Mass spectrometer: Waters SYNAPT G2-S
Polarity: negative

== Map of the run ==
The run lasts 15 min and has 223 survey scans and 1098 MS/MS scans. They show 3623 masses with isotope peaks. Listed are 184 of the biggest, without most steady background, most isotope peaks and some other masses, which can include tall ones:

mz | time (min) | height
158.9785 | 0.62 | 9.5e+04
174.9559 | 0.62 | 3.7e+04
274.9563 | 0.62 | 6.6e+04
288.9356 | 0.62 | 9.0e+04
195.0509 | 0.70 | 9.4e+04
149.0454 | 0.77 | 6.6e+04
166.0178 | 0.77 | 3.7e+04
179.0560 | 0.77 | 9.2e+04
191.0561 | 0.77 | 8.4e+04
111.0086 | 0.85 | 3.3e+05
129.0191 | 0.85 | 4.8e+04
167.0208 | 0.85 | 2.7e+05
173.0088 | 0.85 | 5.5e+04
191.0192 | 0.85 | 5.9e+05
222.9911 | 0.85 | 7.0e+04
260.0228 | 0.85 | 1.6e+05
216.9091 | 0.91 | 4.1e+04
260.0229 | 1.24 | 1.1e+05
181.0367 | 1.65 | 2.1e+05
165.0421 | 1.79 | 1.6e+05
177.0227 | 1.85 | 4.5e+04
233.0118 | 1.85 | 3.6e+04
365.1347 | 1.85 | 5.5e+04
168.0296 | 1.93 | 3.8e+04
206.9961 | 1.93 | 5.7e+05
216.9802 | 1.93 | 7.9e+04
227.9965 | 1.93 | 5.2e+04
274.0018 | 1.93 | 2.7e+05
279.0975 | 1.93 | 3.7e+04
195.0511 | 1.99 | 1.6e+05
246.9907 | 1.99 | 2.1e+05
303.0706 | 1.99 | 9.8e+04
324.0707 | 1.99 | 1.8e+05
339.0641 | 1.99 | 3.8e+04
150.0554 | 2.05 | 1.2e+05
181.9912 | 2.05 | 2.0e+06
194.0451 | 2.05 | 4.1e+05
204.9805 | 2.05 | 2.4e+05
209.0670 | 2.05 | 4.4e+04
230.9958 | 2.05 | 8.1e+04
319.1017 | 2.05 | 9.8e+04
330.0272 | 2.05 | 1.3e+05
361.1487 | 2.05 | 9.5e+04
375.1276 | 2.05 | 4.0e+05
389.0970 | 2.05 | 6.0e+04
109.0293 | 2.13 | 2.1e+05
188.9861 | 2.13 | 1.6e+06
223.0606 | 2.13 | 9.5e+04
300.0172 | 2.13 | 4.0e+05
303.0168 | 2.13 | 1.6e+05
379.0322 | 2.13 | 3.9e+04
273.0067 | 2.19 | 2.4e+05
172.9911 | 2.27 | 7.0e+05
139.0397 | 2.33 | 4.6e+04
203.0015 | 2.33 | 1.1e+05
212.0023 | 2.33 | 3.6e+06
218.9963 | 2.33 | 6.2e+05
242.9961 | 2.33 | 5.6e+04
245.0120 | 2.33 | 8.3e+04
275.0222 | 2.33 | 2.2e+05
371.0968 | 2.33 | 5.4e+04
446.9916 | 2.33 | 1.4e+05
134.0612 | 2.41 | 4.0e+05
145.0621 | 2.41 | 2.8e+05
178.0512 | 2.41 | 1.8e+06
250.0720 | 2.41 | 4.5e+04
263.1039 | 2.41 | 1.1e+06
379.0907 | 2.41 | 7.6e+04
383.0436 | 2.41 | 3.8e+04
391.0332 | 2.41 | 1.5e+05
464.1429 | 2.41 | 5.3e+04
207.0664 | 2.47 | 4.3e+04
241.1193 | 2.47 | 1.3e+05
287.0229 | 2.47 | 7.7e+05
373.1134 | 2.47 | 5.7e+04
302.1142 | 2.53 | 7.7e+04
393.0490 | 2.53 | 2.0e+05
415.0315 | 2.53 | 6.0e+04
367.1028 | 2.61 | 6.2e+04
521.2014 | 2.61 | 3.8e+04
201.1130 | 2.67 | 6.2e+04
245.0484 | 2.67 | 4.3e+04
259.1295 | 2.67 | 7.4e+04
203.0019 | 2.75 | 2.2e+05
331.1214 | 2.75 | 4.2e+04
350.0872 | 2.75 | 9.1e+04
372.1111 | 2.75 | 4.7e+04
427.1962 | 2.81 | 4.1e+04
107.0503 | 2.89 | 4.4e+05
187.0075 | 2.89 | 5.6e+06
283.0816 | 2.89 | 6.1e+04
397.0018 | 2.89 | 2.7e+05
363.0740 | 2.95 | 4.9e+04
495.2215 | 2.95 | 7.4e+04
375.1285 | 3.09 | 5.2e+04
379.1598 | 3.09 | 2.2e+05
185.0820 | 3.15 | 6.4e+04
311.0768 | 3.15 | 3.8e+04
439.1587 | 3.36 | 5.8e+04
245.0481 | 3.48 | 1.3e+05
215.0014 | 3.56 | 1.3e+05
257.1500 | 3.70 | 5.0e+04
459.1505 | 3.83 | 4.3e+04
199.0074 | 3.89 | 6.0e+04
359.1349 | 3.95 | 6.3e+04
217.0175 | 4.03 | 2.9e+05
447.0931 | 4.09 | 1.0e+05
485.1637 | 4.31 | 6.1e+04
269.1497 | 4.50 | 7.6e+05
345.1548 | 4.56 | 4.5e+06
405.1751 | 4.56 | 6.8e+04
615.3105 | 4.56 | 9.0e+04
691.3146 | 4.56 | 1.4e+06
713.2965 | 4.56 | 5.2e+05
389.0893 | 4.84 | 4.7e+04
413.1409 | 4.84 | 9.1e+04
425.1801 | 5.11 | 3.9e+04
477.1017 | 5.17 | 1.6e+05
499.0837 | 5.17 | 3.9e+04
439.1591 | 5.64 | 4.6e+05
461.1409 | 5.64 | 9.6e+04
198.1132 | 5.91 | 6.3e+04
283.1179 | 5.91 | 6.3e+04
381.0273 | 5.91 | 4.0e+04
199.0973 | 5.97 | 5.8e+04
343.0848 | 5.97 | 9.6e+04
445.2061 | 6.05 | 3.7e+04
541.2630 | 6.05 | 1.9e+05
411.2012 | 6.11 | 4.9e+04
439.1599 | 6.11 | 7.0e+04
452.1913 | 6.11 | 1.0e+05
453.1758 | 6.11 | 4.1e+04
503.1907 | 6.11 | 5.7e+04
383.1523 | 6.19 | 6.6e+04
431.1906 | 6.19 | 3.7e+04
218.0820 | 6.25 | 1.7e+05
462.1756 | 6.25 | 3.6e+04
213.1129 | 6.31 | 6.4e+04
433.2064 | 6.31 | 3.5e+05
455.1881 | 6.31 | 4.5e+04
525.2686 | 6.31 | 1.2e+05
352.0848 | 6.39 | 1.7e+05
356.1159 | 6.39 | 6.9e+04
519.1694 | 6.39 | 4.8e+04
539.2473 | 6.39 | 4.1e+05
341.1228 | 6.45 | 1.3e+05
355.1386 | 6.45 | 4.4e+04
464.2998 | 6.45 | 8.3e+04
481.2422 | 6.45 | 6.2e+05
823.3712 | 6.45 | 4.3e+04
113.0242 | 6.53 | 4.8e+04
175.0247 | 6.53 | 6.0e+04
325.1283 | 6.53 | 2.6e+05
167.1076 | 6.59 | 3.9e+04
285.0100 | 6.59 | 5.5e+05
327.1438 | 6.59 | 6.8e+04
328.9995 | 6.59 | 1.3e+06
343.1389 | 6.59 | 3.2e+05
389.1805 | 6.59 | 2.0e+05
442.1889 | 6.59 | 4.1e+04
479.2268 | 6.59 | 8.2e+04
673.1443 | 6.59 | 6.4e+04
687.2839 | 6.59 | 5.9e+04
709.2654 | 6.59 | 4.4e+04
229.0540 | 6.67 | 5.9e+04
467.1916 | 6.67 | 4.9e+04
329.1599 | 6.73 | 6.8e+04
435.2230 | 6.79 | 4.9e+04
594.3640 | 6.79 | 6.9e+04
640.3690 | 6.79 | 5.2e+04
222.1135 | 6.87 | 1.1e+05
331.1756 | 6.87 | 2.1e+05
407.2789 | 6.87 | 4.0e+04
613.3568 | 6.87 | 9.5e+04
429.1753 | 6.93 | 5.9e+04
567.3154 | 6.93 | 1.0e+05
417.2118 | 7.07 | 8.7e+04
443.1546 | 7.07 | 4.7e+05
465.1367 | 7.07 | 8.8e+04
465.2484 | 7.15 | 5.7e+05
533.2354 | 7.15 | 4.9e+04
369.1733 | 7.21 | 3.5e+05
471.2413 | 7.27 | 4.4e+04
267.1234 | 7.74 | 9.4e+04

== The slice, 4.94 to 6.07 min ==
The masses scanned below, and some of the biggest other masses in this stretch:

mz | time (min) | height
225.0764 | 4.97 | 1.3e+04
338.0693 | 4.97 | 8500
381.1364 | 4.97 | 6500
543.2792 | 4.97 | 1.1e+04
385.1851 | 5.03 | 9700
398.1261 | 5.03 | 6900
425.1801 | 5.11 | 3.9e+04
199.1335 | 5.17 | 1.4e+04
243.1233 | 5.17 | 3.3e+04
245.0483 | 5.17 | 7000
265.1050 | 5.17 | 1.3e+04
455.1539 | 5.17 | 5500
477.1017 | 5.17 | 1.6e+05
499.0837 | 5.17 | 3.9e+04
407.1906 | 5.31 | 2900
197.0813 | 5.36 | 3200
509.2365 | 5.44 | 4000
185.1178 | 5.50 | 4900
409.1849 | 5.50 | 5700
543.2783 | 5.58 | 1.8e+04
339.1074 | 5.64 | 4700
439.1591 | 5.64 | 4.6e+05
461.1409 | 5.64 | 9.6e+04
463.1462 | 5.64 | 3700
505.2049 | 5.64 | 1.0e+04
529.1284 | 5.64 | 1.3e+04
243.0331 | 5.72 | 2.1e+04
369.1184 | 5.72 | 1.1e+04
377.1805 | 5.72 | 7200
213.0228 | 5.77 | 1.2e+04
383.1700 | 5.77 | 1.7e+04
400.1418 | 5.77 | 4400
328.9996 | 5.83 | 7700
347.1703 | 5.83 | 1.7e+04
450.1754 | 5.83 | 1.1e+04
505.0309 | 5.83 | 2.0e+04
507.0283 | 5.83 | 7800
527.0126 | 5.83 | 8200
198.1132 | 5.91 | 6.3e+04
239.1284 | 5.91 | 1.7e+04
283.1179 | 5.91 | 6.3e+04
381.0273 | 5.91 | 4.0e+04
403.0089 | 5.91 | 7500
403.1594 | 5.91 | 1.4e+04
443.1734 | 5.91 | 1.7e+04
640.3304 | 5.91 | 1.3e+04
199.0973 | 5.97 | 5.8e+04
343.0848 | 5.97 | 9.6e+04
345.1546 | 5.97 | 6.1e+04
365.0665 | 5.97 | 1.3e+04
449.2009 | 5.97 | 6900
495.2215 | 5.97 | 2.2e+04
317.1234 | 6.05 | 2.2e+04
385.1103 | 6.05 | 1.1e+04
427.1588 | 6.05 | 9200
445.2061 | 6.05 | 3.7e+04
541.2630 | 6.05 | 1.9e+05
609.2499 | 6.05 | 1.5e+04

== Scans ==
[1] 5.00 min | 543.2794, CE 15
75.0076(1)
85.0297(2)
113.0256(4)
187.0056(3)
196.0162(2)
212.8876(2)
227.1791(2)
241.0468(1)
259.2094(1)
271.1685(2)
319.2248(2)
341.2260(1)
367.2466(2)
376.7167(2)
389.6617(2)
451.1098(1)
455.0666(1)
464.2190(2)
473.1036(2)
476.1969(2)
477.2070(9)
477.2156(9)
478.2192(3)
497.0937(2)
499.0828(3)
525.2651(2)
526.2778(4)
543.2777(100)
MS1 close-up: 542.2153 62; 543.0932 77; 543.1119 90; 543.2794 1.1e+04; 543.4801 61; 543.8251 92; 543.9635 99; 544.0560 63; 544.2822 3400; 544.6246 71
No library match. Candidate ion formulas, none certain: C29H37F2N4O4-, score 0.10. Precursor loses C6H8O6 to 367.2466.

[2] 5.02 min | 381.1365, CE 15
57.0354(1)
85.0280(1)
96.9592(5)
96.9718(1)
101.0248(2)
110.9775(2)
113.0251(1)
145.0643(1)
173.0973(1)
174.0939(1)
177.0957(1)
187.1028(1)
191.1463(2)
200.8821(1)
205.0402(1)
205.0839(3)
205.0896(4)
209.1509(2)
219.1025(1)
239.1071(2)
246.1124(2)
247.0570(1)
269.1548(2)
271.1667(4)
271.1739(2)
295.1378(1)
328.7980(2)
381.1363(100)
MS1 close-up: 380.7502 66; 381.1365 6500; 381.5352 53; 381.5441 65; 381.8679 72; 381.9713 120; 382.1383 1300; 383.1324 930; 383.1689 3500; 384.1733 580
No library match. No formula scored well. Precursor loses C3H2O3 to 295.1378.

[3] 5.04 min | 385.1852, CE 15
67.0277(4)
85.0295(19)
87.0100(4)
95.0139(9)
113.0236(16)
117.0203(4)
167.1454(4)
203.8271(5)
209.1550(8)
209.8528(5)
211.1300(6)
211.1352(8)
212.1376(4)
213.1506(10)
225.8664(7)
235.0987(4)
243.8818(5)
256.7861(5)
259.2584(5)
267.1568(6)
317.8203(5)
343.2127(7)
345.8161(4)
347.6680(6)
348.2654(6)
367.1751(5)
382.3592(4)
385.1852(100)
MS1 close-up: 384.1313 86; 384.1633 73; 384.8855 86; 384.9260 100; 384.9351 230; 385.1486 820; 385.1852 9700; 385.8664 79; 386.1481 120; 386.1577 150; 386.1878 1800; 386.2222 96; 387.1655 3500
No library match. Candidate ion formulas, none certain: C14H29N2O10-, score 0.11. Precursor loses H2O to 367.1751, C6H8O6 to 209.1550.

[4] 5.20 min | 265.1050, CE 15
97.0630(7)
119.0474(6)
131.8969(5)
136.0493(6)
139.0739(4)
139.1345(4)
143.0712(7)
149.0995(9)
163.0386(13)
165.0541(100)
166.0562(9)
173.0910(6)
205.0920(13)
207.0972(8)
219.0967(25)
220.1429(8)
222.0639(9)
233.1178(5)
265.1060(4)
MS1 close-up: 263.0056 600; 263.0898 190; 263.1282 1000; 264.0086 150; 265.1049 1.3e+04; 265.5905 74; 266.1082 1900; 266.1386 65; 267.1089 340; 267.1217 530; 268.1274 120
Ion formula probably C12H18NaO5-. This ion alone may not settle the call.
Peaks:
- m/z 97.0630 C4H10NaO-
- m/z 119.0474 C6H8NaO-
- m/z 139.0739 C6H12NaO2-
- m/z 143.0712 C7H11O3-
- m/z 163.0386 C7H8NaO3-
- m/z 165.0541 C7H10NaO3-
- m/z 265.1060 precursor

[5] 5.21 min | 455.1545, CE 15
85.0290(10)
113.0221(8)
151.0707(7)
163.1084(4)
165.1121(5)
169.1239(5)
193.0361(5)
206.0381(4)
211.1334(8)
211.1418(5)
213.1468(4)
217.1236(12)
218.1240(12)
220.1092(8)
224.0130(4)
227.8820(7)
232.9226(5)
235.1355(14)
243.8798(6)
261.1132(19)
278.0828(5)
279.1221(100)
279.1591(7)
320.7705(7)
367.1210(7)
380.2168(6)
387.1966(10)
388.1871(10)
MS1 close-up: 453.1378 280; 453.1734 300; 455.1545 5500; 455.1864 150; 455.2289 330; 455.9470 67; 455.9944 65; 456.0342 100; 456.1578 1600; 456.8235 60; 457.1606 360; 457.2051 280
Ion formula probably C21H27O11-.
Peaks:
- m/z 85.0290 C4H5O2-
- m/z 165.1121 C7H17O4-
- m/z 169.1239 C10H17O2-
- m/z 193.0361 C6H9O7-
- m/z 211.1334 C12H19O3-
- m/z 217.1236 C14H17O2-
- m/z 235.1355 C14H19O3-
- m/z 261.1132 C15H17O4-
- m/z 279.1221 C15H19O5-
- m/z 279.1591 C16H23O4-

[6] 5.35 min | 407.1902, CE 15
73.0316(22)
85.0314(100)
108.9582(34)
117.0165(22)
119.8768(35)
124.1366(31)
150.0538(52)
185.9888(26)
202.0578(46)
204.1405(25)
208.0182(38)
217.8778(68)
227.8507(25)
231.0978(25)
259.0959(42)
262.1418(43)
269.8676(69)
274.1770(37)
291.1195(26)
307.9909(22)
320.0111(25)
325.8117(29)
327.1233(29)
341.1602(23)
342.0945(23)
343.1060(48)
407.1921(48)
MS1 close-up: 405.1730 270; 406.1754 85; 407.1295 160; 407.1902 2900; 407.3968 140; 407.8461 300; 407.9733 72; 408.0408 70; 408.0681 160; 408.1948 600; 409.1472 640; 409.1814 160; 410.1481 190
Ion formula probably C18H31O10-. A better scan would help confirm this. Much of the strong signal is not assigned to this ion.

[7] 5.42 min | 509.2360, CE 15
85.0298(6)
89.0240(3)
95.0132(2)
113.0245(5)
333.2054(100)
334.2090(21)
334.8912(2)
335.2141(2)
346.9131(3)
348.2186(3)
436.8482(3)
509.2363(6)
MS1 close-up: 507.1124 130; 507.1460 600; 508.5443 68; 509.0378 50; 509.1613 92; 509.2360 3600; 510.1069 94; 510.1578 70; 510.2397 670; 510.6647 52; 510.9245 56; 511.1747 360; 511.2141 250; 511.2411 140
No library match. Candidate ion formulas, none certain: C21H37N2O12-, score 0.19. Precursor loses C6H8O6 to 333.2054.

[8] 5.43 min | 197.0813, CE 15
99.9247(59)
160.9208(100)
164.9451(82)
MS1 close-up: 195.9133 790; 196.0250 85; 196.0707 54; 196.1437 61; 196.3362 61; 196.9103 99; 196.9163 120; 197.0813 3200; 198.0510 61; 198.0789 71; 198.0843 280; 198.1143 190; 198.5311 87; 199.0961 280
Ion formula C10H13O4-; adduct and structure open. A better scan would help confirm this. Much of the strong signal is not assigned to this ion.

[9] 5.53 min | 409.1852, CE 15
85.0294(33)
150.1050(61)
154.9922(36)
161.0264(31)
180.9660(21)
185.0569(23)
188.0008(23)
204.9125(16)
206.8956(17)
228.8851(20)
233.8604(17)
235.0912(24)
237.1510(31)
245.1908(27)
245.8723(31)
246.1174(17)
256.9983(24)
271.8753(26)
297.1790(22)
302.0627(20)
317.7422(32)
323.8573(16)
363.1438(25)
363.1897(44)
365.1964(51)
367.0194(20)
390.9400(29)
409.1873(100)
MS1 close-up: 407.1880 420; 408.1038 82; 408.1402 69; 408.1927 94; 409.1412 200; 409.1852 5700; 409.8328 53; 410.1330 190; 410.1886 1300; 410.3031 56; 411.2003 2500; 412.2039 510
Ion formula probably C21H29O8-. A better scan would help confirm this. Much of the strong signal is not assigned to this ion.

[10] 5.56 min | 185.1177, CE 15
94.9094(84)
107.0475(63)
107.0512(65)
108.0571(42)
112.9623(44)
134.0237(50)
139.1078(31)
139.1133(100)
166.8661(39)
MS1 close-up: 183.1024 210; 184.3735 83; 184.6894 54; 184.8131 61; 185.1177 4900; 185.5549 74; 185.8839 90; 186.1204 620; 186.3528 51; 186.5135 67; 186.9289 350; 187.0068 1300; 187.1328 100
Ion formula probably C10H17O3-. Much of the strong signal is not assigned to this ion.

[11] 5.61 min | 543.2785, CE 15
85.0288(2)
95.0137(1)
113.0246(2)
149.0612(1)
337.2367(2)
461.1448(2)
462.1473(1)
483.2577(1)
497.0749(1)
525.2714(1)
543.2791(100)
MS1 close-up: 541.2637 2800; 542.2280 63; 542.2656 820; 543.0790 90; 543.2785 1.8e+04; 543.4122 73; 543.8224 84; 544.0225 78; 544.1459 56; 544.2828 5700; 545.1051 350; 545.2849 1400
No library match. No formula scored well. Precursor loses H2O to 525.2714, C2H4O2 to 483.2577.

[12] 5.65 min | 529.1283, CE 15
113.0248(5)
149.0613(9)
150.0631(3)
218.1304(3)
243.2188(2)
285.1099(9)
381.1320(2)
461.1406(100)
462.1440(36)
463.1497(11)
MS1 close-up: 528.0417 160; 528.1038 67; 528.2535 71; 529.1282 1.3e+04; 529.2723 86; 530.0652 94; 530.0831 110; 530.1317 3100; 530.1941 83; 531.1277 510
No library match. Candidate ion formulas, none certain: C25H25N2O9S-, score 0.10.

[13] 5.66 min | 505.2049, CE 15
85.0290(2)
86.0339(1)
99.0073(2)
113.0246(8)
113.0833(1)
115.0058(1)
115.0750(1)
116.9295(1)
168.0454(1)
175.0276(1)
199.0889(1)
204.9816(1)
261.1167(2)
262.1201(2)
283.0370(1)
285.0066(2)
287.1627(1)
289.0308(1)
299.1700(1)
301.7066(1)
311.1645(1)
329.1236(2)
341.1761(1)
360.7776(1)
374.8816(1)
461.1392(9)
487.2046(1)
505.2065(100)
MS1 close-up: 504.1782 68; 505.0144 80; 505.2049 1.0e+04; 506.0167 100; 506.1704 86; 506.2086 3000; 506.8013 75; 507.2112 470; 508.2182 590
Ion formula probably C26H33O10-. A better scan would help confirm this.

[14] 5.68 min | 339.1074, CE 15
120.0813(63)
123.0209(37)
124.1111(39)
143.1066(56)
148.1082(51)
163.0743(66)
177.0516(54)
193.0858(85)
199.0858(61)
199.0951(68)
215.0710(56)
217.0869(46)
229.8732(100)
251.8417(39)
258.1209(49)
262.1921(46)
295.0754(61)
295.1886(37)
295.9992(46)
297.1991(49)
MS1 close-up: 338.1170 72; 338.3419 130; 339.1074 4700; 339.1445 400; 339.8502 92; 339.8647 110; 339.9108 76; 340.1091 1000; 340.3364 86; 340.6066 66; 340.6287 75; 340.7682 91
Ion formula probably C16H19O8-. A better scan would help confirm this. Much of the strong signal is not assigned to this ion.

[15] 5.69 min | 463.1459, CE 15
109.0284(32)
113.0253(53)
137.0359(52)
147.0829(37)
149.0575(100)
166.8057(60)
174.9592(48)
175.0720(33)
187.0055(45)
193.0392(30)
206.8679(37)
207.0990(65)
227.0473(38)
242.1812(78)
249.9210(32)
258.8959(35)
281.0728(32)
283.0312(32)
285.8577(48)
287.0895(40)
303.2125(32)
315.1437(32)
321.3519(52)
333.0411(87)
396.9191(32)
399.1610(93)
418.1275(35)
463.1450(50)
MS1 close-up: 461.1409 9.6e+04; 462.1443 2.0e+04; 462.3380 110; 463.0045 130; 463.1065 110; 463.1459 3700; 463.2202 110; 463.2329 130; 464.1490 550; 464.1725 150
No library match. No formula scored well. Precursor loses CH3NO to 418.1275.

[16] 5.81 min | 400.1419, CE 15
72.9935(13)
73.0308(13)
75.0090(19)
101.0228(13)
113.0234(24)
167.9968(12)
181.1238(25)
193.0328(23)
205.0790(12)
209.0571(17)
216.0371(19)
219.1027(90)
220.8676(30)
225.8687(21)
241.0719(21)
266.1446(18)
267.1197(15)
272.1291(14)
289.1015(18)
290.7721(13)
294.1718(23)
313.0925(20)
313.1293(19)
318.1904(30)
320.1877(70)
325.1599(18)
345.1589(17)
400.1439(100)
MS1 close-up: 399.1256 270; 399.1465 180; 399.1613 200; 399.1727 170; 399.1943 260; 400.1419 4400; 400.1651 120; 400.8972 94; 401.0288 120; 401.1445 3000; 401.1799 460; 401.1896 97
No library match. No formula scored well. Precursor loses SO3 to 320.1877.

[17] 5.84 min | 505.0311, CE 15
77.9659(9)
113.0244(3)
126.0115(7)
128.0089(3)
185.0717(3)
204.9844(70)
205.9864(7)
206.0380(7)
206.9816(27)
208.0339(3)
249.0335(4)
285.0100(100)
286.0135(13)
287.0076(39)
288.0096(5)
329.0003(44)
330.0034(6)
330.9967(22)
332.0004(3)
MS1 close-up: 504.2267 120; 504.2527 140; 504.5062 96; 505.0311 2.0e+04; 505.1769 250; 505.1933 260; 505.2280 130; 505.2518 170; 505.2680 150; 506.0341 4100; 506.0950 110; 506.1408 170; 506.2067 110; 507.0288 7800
[M-H]- of C18H19ClN2O11S; probably NS(=O)(=O)c1cc(C(=O)OC2OC(C(=O)O)C(O)C(O)C2O)c(NCc2ccco2)cc1Cl or a near isomer. Likely class: Organooxygen compounds.
Peaks:
- m/z 126.0115 C6H5ClN-
- m/z 206.0380 C11H9ClNO-
- m/z 329.0003 C12H10ClN2O5S-

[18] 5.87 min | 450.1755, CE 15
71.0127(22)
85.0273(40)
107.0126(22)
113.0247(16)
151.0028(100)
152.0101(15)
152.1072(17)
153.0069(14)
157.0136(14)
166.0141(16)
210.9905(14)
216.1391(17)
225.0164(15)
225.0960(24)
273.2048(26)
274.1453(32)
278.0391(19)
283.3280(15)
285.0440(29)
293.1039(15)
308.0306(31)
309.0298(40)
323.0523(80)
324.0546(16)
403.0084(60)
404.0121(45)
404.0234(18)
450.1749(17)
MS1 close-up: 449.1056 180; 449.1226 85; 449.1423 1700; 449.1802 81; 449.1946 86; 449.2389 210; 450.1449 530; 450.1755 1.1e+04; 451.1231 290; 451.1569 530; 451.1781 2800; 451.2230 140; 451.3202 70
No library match. No formula scored well. Precursor loses C6H8O6 to 274.1453.

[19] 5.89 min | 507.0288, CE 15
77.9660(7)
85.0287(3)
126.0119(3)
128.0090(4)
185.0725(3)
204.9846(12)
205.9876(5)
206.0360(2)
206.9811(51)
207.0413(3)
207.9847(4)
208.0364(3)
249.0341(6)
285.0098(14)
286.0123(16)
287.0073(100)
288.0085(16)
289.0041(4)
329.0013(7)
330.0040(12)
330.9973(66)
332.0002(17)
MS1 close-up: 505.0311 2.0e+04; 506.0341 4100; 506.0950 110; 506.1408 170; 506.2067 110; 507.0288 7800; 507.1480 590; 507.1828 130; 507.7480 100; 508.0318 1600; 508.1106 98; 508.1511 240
[M-H]- of C18H19ClN2O11S; probably NS(=O)(=O)c1cc(C(=O)OC2OC(C(=O)O)C(O)C(O)C2O)c(NCc2ccco2)cc1Cl or a near isomer. Likely class: Organooxygen compounds. The selected precursor is its M+2 isotope peak.

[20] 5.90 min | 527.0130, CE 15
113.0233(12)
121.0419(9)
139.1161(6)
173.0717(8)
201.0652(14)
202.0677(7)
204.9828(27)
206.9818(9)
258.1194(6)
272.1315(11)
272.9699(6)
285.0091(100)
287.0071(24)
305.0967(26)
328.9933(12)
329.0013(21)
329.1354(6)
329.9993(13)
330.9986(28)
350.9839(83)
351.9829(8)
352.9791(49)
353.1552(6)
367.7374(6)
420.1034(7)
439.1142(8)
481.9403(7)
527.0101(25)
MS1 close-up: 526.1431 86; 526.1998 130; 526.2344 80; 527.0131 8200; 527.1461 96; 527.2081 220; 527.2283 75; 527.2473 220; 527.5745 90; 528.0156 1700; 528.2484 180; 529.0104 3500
Elutes with scan 17, and together they fit one molecule, C18H19ClN2O11S, as [M-H]- there and [M+Na-2H]- here. [M+Na-2H]- of C18H19ClN2O11S; probably NS(=O)(=O)c1cc(C(=O)OC2OC(C(=O)O)C(O)C(O)C2O)c(NCc2ccco2)cc1Cl or a near isomer. Likely class: Organooxygen compounds. This ion alone may not settle the call.
Peaks:
- m/z 350.9839 C12H9ClN2NaO5S-
- m/z 527.0101 precursor

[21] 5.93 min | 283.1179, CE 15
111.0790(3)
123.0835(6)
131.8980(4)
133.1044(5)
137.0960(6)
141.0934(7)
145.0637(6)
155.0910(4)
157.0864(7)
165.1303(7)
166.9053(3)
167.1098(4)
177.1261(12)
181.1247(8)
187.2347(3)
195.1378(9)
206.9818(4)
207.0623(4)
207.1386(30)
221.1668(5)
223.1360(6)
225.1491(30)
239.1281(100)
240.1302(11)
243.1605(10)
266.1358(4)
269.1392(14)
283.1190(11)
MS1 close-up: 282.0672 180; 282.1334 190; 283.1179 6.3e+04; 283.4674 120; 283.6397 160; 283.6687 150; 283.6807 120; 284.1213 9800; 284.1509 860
Ion formula probably C14H19O6-.
Peaks:
- m/z 137.0960 C9H13O-
- m/z 141.0934 C8H13O2-
- m/z 157.0864 C8H13O3-
- m/z 181.1247 C11H17O2-
- m/z 195.1378 C12H19O2-
- m/z 239.1281 C13H19O4-
- m/z 283.1190 precursor

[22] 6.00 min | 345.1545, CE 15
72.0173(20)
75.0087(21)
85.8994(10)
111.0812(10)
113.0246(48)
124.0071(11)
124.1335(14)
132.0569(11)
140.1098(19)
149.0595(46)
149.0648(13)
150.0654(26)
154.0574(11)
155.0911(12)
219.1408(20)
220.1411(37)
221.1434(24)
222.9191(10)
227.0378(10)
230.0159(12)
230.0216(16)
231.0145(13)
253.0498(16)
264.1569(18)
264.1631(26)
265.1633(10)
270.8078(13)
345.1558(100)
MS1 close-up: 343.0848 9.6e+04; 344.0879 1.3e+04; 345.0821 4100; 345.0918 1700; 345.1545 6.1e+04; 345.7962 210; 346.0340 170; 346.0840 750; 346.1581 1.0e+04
Ion formula probably C16H25O8-.

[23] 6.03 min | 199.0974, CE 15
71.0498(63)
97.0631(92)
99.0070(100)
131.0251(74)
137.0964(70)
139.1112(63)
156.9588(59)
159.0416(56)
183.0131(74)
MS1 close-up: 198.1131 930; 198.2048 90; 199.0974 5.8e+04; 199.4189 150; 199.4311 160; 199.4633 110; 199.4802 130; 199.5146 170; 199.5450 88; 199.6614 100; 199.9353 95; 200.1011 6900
Ion formula probably C10H15O4-. Much of the strong signal is not assigned to this ion.

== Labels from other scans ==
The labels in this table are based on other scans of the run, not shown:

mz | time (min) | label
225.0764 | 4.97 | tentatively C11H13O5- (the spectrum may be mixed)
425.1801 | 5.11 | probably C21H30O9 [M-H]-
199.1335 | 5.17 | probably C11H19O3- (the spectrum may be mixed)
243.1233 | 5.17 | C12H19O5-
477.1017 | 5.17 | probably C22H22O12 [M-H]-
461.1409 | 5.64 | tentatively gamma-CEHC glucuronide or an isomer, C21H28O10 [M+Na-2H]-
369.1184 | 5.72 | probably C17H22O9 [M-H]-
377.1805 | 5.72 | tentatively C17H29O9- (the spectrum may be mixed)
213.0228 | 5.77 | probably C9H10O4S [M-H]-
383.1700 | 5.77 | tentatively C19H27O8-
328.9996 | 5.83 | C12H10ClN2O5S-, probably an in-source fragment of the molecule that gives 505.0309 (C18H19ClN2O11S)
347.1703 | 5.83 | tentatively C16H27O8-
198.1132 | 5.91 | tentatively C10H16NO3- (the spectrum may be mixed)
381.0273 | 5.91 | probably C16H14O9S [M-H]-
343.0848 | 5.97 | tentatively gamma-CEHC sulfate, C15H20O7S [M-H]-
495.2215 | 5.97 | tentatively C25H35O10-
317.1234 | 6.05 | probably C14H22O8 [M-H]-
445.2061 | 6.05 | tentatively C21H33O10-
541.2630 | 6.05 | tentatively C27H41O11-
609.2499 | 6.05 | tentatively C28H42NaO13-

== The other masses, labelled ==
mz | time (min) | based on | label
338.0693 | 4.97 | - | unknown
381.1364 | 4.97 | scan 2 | unknown
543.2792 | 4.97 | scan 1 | unknown
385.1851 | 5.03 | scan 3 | unknown
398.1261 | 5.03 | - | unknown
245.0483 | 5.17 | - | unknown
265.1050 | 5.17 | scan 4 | tentatively C12H18NaO5-
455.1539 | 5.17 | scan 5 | tentatively C21H27O11-
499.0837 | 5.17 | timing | probably [M+Na-2H]- of the molecule that gives 477.1017 (C22H22O12)
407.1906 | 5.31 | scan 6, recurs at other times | tentatively C18H31O10- (the spectrum may be mixed) (perhaps background, or a peak's tail)
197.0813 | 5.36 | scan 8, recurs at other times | probably C10H13O4- (the spectrum may be mixed) (perhaps background, or a peak's tail)
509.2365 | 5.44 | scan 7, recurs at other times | unknown (perhaps background, or a peak's tail)
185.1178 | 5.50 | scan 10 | tentatively C10H17O3- (the spectrum may be mixed)
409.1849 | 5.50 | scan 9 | tentatively C21H29O8- (the spectrum may be mixed)
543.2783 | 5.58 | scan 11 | unknown
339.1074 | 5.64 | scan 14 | tentatively C16H19O8- (the spectrum may be mixed)
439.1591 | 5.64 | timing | probably [M-H]- of the molecule that gives 461.1409 (tentatively gamma-CEHC glucuronide or an isomer)
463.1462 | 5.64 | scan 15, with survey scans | probably an isotope peak of 461.1409
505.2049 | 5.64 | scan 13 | tentatively C26H33O10-
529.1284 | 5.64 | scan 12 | unknown
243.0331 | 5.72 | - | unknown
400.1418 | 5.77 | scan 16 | unknown
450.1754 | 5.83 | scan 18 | unknown
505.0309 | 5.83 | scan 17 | likely NS(=O)(=O)c1cc(C(=O)OC2OC(C(=O)O)C(O)C(O)C2O)c(NCc2ccco2)cc1Cl or an isomer, C18H19ClN2O11S [M-H]-
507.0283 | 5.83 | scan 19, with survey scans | probably an isotope peak of 505.0309
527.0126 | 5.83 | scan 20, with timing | probably [M+Na-2H]- of the molecule that gives 505.0309 (C18H19ClN2O11S)
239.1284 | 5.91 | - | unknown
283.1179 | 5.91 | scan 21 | tentatively C14H19O6-
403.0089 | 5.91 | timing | probably [M+Na-2H]- of the molecule that gives 381.0273 (C16H14O9S)
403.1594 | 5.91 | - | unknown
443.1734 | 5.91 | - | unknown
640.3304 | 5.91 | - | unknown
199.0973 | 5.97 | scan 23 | tentatively C10H15O4- (the spectrum may be mixed)
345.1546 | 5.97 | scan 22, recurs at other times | tentatively C16H25O8- (perhaps background, or a peak's tail)
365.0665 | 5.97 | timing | probably [M+Na-2H]- of the molecule that gives 343.0848 (tentatively gamma-CEHC sulfate)
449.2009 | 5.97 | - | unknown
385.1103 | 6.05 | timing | probably [M-H+HCOONa]- of the molecule that gives 317.1234 (C14H22O8)
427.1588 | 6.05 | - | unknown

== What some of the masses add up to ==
- At 5.17 min, 2 masses probably come from one molecule, C22H22O12: 477.1017 [M-H]- and 499.0837 [M+Na-2H]-.
- At 5.64 min, 2 masses probably come from one molecule, tentatively gamma-CEHC glucuronide or an isomer (C21H28O10): 461.1409 [M+Na-2H]- and 439.1591 [M-H]-.
- At 5.83 min, 3 masses probably come from one molecule, likely NS(=O)(=O)c1cc(C(=O)OC2OC(C(=O)O)C(O)C(O)C2O)c(NCc2ccco2)cc1Cl or an isomer (C18H19ClN2O11S): 505.0309 [M-H]-, 527.0126 [M+Na-2H]- and 328.9996 fragment.
- At 5.91 min, 2 masses probably come from one molecule, C16H14O9S: 381.0273 [M-H]- and 403.0089 [M+Na-2H]-.
- At 5.97 min, 2 masses probably come from one molecule, tentatively gamma-CEHC sulfate (C15H20O7S): 343.0848 [M-H]- and 365.0665 [M+Na-2H]-.
- At 6.05 min, 2 masses probably come from one molecule, C14H22O8: 317.1234 [M-H]- and 385.1103 [M-H+HCOONa]-.